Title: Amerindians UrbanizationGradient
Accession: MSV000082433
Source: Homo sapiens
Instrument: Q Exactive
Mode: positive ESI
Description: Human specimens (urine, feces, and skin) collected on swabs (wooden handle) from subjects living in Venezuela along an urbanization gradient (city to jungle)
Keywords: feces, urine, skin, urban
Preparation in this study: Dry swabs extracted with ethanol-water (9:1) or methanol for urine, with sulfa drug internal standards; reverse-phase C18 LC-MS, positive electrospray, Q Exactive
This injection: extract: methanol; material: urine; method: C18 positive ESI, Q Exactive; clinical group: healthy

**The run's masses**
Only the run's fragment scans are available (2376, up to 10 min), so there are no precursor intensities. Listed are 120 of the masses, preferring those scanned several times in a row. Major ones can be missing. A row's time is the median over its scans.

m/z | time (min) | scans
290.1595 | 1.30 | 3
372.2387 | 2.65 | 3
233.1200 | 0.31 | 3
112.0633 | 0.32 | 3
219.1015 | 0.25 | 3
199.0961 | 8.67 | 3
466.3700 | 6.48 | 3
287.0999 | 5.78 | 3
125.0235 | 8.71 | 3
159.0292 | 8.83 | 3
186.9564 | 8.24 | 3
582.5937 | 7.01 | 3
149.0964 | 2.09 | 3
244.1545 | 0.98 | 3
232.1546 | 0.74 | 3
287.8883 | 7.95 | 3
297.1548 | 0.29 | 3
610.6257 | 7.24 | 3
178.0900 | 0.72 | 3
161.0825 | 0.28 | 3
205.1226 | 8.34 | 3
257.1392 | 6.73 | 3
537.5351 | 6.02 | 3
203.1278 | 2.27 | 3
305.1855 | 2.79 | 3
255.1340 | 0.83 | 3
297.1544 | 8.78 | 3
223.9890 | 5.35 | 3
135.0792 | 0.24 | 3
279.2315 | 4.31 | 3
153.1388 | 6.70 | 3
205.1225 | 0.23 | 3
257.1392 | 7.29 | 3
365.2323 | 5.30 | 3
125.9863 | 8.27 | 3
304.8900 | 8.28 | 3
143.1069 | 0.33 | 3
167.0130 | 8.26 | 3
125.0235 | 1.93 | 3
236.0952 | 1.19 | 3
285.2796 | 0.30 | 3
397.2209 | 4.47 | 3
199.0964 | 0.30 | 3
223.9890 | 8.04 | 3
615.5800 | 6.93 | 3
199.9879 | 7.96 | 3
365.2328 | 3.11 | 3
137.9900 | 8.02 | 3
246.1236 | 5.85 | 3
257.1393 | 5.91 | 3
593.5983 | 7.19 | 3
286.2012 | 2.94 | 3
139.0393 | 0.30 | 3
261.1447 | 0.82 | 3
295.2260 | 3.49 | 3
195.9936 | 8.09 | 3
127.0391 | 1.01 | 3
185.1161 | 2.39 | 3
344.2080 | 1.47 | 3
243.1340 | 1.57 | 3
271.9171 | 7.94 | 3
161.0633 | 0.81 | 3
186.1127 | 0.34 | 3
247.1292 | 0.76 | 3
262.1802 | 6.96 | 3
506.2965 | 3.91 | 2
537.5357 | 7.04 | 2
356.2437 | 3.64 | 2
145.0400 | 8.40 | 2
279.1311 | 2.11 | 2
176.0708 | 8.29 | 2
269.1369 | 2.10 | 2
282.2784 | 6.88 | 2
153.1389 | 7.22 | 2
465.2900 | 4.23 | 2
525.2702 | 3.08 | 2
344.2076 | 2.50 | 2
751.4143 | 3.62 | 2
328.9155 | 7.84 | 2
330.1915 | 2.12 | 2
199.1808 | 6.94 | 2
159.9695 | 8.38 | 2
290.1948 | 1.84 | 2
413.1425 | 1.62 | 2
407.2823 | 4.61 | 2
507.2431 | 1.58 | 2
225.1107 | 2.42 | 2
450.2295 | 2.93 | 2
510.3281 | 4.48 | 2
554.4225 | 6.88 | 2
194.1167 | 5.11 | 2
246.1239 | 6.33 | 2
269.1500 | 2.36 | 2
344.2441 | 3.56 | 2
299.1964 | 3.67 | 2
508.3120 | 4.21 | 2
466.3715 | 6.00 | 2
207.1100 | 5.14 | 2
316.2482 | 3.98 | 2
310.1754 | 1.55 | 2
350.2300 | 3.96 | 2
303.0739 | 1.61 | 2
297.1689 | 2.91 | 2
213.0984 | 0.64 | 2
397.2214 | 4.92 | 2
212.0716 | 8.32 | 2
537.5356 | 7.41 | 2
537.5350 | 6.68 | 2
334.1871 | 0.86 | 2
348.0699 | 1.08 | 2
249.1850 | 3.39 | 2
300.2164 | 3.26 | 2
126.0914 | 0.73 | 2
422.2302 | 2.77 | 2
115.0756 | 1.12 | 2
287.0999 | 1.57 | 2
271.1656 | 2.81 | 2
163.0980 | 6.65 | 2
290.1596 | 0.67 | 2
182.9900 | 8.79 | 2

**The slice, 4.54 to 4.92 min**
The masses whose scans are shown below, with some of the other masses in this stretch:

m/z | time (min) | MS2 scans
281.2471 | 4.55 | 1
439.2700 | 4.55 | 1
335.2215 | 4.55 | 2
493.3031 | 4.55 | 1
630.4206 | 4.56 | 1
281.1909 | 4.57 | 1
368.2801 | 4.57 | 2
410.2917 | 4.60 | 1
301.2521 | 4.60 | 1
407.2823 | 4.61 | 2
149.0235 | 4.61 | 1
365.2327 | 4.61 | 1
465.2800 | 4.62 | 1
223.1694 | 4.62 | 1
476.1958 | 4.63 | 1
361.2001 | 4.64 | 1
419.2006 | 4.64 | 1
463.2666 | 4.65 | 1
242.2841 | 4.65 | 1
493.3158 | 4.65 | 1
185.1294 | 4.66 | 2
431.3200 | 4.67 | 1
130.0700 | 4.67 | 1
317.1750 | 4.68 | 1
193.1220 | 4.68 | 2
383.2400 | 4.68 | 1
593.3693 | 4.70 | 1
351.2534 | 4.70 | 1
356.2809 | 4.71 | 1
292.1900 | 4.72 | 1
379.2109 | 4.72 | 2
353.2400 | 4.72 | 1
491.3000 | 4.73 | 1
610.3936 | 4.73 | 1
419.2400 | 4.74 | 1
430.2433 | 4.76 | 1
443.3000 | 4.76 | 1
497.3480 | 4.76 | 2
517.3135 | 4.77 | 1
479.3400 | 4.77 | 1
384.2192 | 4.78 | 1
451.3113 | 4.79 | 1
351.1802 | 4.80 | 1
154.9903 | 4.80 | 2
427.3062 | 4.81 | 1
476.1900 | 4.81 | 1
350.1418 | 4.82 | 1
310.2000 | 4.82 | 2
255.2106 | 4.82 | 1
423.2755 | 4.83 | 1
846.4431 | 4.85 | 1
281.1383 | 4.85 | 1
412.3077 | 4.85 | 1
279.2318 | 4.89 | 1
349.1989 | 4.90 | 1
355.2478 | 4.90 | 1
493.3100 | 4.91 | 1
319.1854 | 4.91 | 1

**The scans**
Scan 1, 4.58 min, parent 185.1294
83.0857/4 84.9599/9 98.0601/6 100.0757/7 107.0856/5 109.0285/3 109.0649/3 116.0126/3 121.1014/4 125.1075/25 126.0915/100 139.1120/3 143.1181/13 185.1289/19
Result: Likely formula C9H16N2O2 ([M+H]+, ion C9H17N2O2+).
Peaks:
- 83.0857 C6H11+
- 98.0601 C5H8NO+ (C4H9NO lost)
- 100.0757 C5H10NO+ (C4H7NO lost)
- 107.0856 C8H11+ (CH6N2O2 lost)
- 125.1075 C7H13N2+ (C2H4O2 lost)
- 126.0915 C7H12NO+ (C2H5NO lost)
- 143.1181 C7H15N2O+ (C2H2O lost)
- 185.1289 C9H17N2O2+ (precursor)
Ranked candidates for C9H16N2O2 [M+H]+:
- N-[3-(2-oxopyrrolidin-1-yl)propyl]acetamide, CC(=O)NCCCN1CCCC1=O (42%)
- other (58%)

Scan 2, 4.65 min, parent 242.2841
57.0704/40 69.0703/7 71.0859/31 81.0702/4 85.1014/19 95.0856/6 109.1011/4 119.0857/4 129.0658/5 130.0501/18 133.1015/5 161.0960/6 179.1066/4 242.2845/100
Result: Composition C16H36N+; not identified further. A better scan would help confirm this.
Peaks:
- 57.0704 C4H9+
- 69.0703 C5H9+
- 71.0859 C5H11+
- 85.1014 C6H13+
- 242.2845 C16H36N+ (precursor)

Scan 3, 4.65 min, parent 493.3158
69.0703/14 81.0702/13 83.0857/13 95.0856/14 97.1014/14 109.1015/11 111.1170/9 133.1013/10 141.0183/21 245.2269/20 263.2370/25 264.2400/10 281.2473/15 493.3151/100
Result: Best ion formula, uncertain: C28H45O7+. A better scan would help confirm this.
Peaks:
- 69.0703 C5H9+
- 81.0702 C6H9+
- 83.0857 C6H11+
- 95.0856 C7H11+
- 97.1014 C7H13+
- 109.1015 C8H13+
- 111.1170 C8H15+
- 133.1013 C10H13+
- 141.0183 C6H5O4+
- 245.2269 C18H29+
- 263.2370 C18H31O+
- 281.2473 C18H33O2+
- 493.3151 C28H45O7+ (precursor)

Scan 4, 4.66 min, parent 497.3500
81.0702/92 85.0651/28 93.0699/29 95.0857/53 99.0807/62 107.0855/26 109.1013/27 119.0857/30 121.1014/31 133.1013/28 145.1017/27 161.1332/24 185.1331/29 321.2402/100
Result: Best ion formula, uncertain: C28H49O7+. Another ion of the same compound would help confirm this.
Peaks:
- 81.0702 C6H9+
- 85.0651 C5H9O+
- 93.0699 C7H9+
- 95.0857 C7H11+
- 99.0807 C6H11O+
- 107.0855 C8H11+
- 109.1013 C8H13+
- 119.0857 C9H11+
- 121.1014 C9H13+
- 133.1013 C10H13+
- 145.1017 C11H13+
- 161.1332 C12H17+
- 185.1331 C14H17+

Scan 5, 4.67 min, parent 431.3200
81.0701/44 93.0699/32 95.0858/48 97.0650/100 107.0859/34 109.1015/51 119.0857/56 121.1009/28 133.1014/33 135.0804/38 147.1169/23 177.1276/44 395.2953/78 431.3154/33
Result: Low-mass fragments fit 147.1169 C11H15+, 133.1014 C10H13+, 121.1009 C9H13+, 119.0857 C9H11+, 109.1015 C8H13+, 107.0859 C8H11+, 97.0650 C6H9O+, 95.0858 C7H11+, 93.0699 C7H9+, 81.0701 C6H9+. Formula: undetermined. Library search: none.

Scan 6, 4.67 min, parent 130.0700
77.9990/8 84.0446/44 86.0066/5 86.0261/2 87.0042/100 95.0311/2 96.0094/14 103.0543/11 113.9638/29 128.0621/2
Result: Formula: undetermined. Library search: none.

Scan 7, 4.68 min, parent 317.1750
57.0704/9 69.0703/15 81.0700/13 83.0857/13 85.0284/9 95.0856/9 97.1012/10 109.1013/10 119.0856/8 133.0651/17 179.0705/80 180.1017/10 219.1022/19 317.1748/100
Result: Composition C19H25O4+; not identified further.
Peaks:
- 57.0704 C4H9+
- 69.0703 C5H9+
- 81.0700 C6H9+
- 83.0857 C6H11+
- 85.0284 C4H5O2+
- 95.0856 C7H11+
- 97.1012 C7H13+
- 109.1013 C8H13+
- 119.0856 C9H11+
- 133.0651 C9H9O+
- 179.0705 C10H11O3+
- 219.1022 C13H15O3+ (C6H10O lost)
- 317.1748 C19H25O4+ (precursor)

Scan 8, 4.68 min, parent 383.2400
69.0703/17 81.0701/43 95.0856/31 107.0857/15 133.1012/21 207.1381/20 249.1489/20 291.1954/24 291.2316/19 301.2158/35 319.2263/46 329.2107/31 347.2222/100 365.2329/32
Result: Best ion formula, uncertain: C19H36NaO6+. Another ion of the same compound would help confirm this.
Peaks:
- 69.0703 C5H9+
- 81.0701 C6H9+
- 95.0856 C7H11+
- 107.0857 C8H11+
- 133.1012 C10H13+
- 207.1381 C13H19O2+
- 291.1954 C18H27O3+
- 291.2316 C19H31O2+
- 319.2263 C18H32NaO3+ (CH2O2 + H2O lost)

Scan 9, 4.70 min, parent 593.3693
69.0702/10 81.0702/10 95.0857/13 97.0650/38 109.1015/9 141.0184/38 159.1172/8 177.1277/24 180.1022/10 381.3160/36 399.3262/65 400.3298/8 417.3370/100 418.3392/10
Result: Likely formula C33H52O9 ([M+H]+, ion C33H53O9+). Likely class: Steroids and steroid derivatives.
Peaks:
- 69.0702 C5H9+
- 81.0702 C6H9+
- 95.0857 C7H11+
- 97.0650 C6H9O+
- 109.1015 C8H13+
- 141.0184 C6H5O4+
- 159.1172 C12H15+
- 177.1277 C12H17O+
- 381.3160 C27H41O+
- 399.3262 C27H43O2+
- 417.3370 C27H45O3+

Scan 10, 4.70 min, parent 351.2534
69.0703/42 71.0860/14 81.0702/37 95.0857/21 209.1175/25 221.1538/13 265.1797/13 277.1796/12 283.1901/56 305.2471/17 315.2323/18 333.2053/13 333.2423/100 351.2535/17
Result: Composition C21H35O4+; not identified further.
Peaks:
- 69.0703 C5H9+
- 71.0860 C5H11+
- 81.0702 C6H9+
- 95.0857 C7H11+
- 209.1175 C12H17O3+
- 221.1538 C14H21O2+
- 265.1797 C16H25O3+ (C5H10O lost)
- 277.1796 C17H25O3+ (C4H10O lost)
- 283.1901 C16H27O4+ (C5H8 lost)
- 305.2471 C20H33O2+ (CH2O2 lost)
- 315.2323 C21H31O2+ (2 H2O lost)
- 333.2423 C21H33O3+ (H2O lost)
- 351.2535 C21H35O4+ (precursor)

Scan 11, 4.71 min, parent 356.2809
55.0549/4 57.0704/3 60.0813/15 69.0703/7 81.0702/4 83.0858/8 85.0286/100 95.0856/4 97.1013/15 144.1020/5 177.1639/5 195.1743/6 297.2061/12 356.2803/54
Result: CAR 13:1, C20H37NO4, [M+H]+; acylcarnitine by its class-specific fragments.
Peaks:
- 55.0549 C4H7+
- 60.0813 C3H10N+
- 69.0703 C5H9+
- 81.0702 C6H9+
- 83.0858 C6H11+
- 85.0286 C4H5O2+
- 97.1013 C7H13+
- 144.1020 C7H14NO2+
- 177.1639 C13H21+
- 195.1743 C13H23O+
- 297.2061 C17H29O4+ (C3H9N lost)
- 356.2803 C20H38NO4+ (precursor)

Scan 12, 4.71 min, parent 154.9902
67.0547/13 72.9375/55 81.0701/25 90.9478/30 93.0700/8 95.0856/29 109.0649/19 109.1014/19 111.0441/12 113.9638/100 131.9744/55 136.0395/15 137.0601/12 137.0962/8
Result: Likely iron adduct ion: FeC4H7N2O+.

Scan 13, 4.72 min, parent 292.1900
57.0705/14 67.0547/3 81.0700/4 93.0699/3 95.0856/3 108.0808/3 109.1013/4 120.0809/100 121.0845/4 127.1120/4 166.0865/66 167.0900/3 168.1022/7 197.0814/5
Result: Level 2: Phe-C8:0 | C17H25NO3 | [M+H]+ | CCCCCCCC(=O)NC(Cc1ccccc1)C(=O)O.
Peaks:
- 57.0705 C4H9+ from *CCCC
- 67.0547 C5H7+
- 81.0700 C6H9+
- 93.0699 C7H9+
- 95.0856 C7H11+
- 108.0808 C7H10N+
- 109.1013 C8H13+
- 120.0809 C8H10N+ phenylalanine immonium
- 127.1120 C8H15O+ from *C(=O)CCCCCCC
- 166.0865 C9H12NO2+ from *NC(Cc1ccccc1)C(=O)O
- 168.1022 C9H14NO2+

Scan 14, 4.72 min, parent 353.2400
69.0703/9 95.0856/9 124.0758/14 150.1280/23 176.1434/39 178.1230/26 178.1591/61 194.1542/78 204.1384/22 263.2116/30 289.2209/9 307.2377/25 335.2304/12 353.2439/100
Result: Neutral losses: H2O to 335.2304. Low-mass fragments fit 150.1280 C10H16N+, 124.0758 C7H10NO+, 95.0856 C7H11+, 69.0703 C5H9+. Ranked ion formulas (unconfirmed): C14H33N4O6+, score 0.11. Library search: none.

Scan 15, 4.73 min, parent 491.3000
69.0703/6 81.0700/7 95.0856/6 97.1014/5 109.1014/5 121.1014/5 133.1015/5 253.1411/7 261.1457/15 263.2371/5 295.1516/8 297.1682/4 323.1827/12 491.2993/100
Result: Best ion formula, uncertain: C28H43O7+. Another ion of the same compound would help confirm this.
Peaks:
- 69.0703 C5H9+
- 81.0700 C6H9+
- 95.0856 C7H11+
- 97.1014 C7H13+
- 109.1014 C8H13+
- 121.1014 C9H13+
- 133.1015 C10H13+
- 263.2371 C18H31O+
- 491.2993 C28H43O7+ (precursor)

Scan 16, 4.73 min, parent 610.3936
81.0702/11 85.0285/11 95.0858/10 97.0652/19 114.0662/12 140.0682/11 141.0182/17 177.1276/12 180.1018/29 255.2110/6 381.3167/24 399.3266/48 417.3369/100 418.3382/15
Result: Comes out with scan 9, and the two masses fit one molecule, C33H52O9, as [M+H]+ there and [M+NH4]+ here. The ion is then C33H56NO9+.
Peaks:
- 81.0702 C6H9+
- 85.0285 C4H5O2+
- 95.0858 C7H11+
- 97.0652 C6H9O+
- 141.0182 C6H5O4+
- 177.1276 C12H17O+
- 180.1018 C10H14NO2+
- 255.2110 C19H27+
- 381.3167 C27H41O+
- 399.3266 C27H43O2+
- 417.3369 C27H45O3+

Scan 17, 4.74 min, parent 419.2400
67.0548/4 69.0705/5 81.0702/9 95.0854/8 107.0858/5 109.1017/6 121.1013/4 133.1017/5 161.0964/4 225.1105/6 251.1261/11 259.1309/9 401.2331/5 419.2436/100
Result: Best ion formula, uncertain: C22H36NaO6+.
Peaks:
- 67.0548 C5H7+
- 69.0705 C5H9+
- 81.0702 C6H9+
- 95.0854 C7H11+
- 107.0858 C8H11+
- 109.1017 C8H13+
- 121.1013 C9H13+
- 133.1017 C10H13+
- 161.0964 C11H13O+
- 225.1105 C10H18NaO4+
- 251.1261 C12H20NaO4+
- 259.1309 C14H20NaO3+
- 419.2436 C22H36NaO6+ (precursor)

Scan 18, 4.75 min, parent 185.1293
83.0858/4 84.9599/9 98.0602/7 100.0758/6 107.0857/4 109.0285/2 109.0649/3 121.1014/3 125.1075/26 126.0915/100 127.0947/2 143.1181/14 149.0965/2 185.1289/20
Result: Likely formula C9H16N2O2 ([M+H]+, ion C9H17N2O2+).
Peaks:
- 98.0602 C5H8NO+ (C4H9NO lost)
- 100.0758 C5H10NO+ (C4H7NO lost)
- 107.0857 C8H11+ (CH6N2O2 lost)
- 125.1075 C7H13N2+ (C2H4O2 lost)
- 126.0915 C7H12NO+ (C2H5NO lost)
- 143.1181 C7H15N2O+ (C2H2O lost)
- 185.1289 C9H17N2O2+ (precursor)
Ranked candidates for C9H16N2O2 [M+H]+:
- N-[3-(2-oxopyrrolidin-1-yl)propyl]acetamide, CC(=O)NCCCN1CCCC1=O (35%)
- other (65%)

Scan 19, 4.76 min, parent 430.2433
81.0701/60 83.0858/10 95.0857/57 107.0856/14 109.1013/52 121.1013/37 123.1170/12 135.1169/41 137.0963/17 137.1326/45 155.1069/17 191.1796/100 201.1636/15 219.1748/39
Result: Likely formula C21H32O8 ([M+NH4]+, ion C21H36NO8+).
Peaks:
- 81.0701 C6H9+
- 83.0858 C6H11+
- 95.0857 C7H11+
- 107.0856 C8H11+
- 109.1013 C8H13+
- 121.1013 C9H13+
- 123.1170 C9H15+
- 135.1169 C10H15+
- 137.0963 C9H13O+
- 137.1326 C10H17+
- 155.1069 C9H15O2+
- 191.1796 C14H23+
- 201.1636 C15H21+
- 219.1748 C15H23O+

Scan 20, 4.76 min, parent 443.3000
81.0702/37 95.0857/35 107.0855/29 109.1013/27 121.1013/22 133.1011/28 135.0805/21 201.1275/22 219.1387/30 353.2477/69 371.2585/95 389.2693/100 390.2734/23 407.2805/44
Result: Neutral losses: 2 H2O to 407.2805, 3 H2O to 389.2693. Low-mass fragments fit 133.1011 C10H13+, 121.1013 C9H13+, 109.1013 C8H13+, 107.0855 C8H11+, 95.0857 C7H11+, 81.0702 C6H9+. Formula: undetermined. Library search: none.

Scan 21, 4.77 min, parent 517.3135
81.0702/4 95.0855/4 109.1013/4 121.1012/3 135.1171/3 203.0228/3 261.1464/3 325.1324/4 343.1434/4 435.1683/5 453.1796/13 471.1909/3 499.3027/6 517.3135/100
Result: Best ion formula, uncertain: C28H46NaO7+.
Peaks:
- 81.0702 C6H9+
- 95.0855 C7H11+
- 109.1013 C8H13+
- 121.1012 C9H13+
- 135.1171 C10H15+
- 261.1464 C14H22NaO3+
- 499.3027 C28H44NaO6+ (H2O lost)
- 517.3135 C28H46NaO7+ (precursor)

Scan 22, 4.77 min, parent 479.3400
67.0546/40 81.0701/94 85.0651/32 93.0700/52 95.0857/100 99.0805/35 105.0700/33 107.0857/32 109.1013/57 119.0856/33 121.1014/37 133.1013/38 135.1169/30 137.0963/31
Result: Likely formula C28H46O6 ([M+H]+, ion C28H47O6+).
Peaks:
- 67.0546 C5H7+
- 81.0701 C6H9+
- 85.0651 C5H9O+
- 93.0700 C7H9+
- 95.0857 C7H11+
- 99.0805 C6H11O+
- 105.0700 C8H9+
- 107.0857 C8H11+
- 109.1013 C8H13+
- 119.0856 C9H11+
- 121.1014 C9H13+
- 133.1013 C10H13+
- 135.1169 C10H15+
- 137.0963 C9H13O+

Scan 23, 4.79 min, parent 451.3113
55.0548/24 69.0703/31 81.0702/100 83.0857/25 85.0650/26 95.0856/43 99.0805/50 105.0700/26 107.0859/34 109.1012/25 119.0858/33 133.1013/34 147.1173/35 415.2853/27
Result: Low-mass fragments fit 147.1173 C11H15+, 133.1013 C10H13+, 119.0858 C9H11+, 109.1012 C8H13+, 107.0859 C8H11+, 105.0700 C8H9+, 95.0856 C7H11+, 85.0650 C5H9O+, 83.0857 C6H11+, 81.0702 C6H9+, 69.0703 C5H9+, 55.0548 C4H7+. Formula: undetermined. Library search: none.

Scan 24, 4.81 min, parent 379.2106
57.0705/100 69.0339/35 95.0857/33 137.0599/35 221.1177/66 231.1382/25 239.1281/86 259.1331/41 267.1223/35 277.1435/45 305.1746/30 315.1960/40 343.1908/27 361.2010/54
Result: Composition C21H31O6+; not identified further.
Peaks:
- 57.0705 C4H9+
- 69.0339 C4H5O+
- 95.0857 C7H11+
- 137.0599 C8H9O2+
- 221.1177 C13H17O3+
- 231.1382 C15H19O2+
- 239.1281 C13H19O4+
- 259.1331 C16H19O3+
- 267.1223 C14H19O5+
- 277.1435 C16H21O4+
- 305.1746 C18H25O4+ (C3H6O2 lost)
- 315.1960 C20H27O3+ (CH2O2 + H2O lost)
- 343.1908 C21H27O4+ (2 H2O lost)
- 361.2010 C21H29O5+ (H2O lost)

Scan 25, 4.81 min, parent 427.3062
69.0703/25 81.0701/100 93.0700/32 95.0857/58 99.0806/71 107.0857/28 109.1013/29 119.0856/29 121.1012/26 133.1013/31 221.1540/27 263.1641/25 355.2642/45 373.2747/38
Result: Likely formula C24H42O6 ([M+H]+, ion C24H43O6+).
Peaks:
- 69.0703 C5H9+
- 81.0701 C6H9+
- 93.0700 C7H9+
- 95.0857 C7H11+
- 99.0806 C6H11O+
- 107.0857 C8H11+
- 109.1013 C8H13+
- 119.0856 C9H11+
- 121.1012 C9H13+
- 133.1013 C10H13+
- 221.1540 C14H21O2+
- 355.2642 C24H35O2+
- 373.2747 C24H37O3+ (3 H2O lost)

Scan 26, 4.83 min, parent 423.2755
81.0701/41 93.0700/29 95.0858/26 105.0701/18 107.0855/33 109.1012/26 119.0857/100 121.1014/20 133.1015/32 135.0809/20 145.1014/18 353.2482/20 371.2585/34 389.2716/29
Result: Composition C24H39O6+; not identified further.
Peaks:
- 81.0701 C6H9+
- 93.0700 C7H9+
- 95.0858 C7H11+
- 105.0701 C8H9+
- 107.0855 C8H11+
- 109.1012 C8H13+
- 119.0857 C9H11+
- 121.1014 C9H13+
- 133.1015 C10H13+
- 135.0809 C9H11O+
- 145.1014 C11H13+

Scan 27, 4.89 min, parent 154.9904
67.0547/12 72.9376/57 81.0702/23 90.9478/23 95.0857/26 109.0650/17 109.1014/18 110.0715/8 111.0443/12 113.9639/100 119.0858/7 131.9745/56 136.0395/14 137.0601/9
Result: Likely iron adduct ion: FeC4H7N2O+.

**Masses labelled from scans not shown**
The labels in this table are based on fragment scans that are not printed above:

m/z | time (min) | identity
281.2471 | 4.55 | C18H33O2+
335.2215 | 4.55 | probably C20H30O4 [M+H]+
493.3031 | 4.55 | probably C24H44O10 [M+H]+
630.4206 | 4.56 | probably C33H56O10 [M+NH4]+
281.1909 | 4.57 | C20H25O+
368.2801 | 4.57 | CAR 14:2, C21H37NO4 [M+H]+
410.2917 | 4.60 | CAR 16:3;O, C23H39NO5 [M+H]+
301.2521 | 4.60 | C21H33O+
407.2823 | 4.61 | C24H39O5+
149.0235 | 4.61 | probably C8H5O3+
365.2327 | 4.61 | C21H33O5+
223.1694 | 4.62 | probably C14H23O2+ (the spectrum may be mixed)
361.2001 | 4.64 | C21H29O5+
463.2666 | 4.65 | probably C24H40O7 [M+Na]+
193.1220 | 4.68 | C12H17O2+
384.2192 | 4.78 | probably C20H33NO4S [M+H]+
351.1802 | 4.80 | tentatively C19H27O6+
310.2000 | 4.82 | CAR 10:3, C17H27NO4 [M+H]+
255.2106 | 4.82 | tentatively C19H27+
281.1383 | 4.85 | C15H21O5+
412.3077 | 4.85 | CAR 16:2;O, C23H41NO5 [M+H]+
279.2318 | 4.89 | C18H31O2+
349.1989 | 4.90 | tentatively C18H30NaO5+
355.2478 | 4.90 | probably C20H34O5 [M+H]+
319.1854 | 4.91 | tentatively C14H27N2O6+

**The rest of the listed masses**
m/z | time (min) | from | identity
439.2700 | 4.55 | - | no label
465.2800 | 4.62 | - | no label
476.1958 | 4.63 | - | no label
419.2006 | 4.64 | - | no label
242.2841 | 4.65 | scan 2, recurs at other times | probably C16H36N+ (perhaps background, or a peak's tail)
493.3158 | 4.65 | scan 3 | tentatively C28H45O7+
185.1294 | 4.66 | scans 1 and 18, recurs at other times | probably C9H16N2O2 [M+H]+ (perhaps background, or a peak's tail)
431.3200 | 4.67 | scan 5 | no label
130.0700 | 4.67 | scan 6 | no label
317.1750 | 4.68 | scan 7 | C19H25O4+
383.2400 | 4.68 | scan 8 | tentatively C19H36NaO6+
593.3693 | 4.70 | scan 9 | probably C33H52O9 [M+H]+
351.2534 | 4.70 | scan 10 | C21H35O4+
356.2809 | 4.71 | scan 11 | CAR 13:1, C20H37NO4 [M+H]+
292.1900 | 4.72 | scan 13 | putatively Phe-C8:0, C17H25NO3 [M+H]+
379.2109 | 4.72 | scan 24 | C21H31O6+
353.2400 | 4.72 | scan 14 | no label
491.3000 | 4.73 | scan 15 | tentatively C28H43O7+
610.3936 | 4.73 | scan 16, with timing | probably [M+NH4]+ of the molecule that gives 593.3693 (C33H52O9)
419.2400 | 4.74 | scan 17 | tentatively C22H36NaO6+
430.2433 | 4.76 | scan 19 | probably C21H32O8 [M+NH4]+
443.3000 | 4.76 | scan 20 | no label
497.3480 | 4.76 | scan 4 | tentatively C28H49O7+
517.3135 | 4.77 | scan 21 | tentatively C28H46NaO7+
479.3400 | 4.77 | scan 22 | probably C28H46O6 [M+H]+
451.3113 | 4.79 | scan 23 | no label
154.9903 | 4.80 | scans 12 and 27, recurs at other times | probably an iron adduct ion (perhaps background, or a peak's tail)
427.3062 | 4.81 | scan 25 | probably C24H42O6 [M+H]+
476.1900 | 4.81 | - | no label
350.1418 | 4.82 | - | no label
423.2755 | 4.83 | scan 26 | C24H39O6+
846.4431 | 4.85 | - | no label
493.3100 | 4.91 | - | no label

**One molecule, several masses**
- At 4.70 min, 2 masses probably come from one molecule, C33H52O9: 593.3693 [M+H]+ and 610.3936 [M+NH4]+.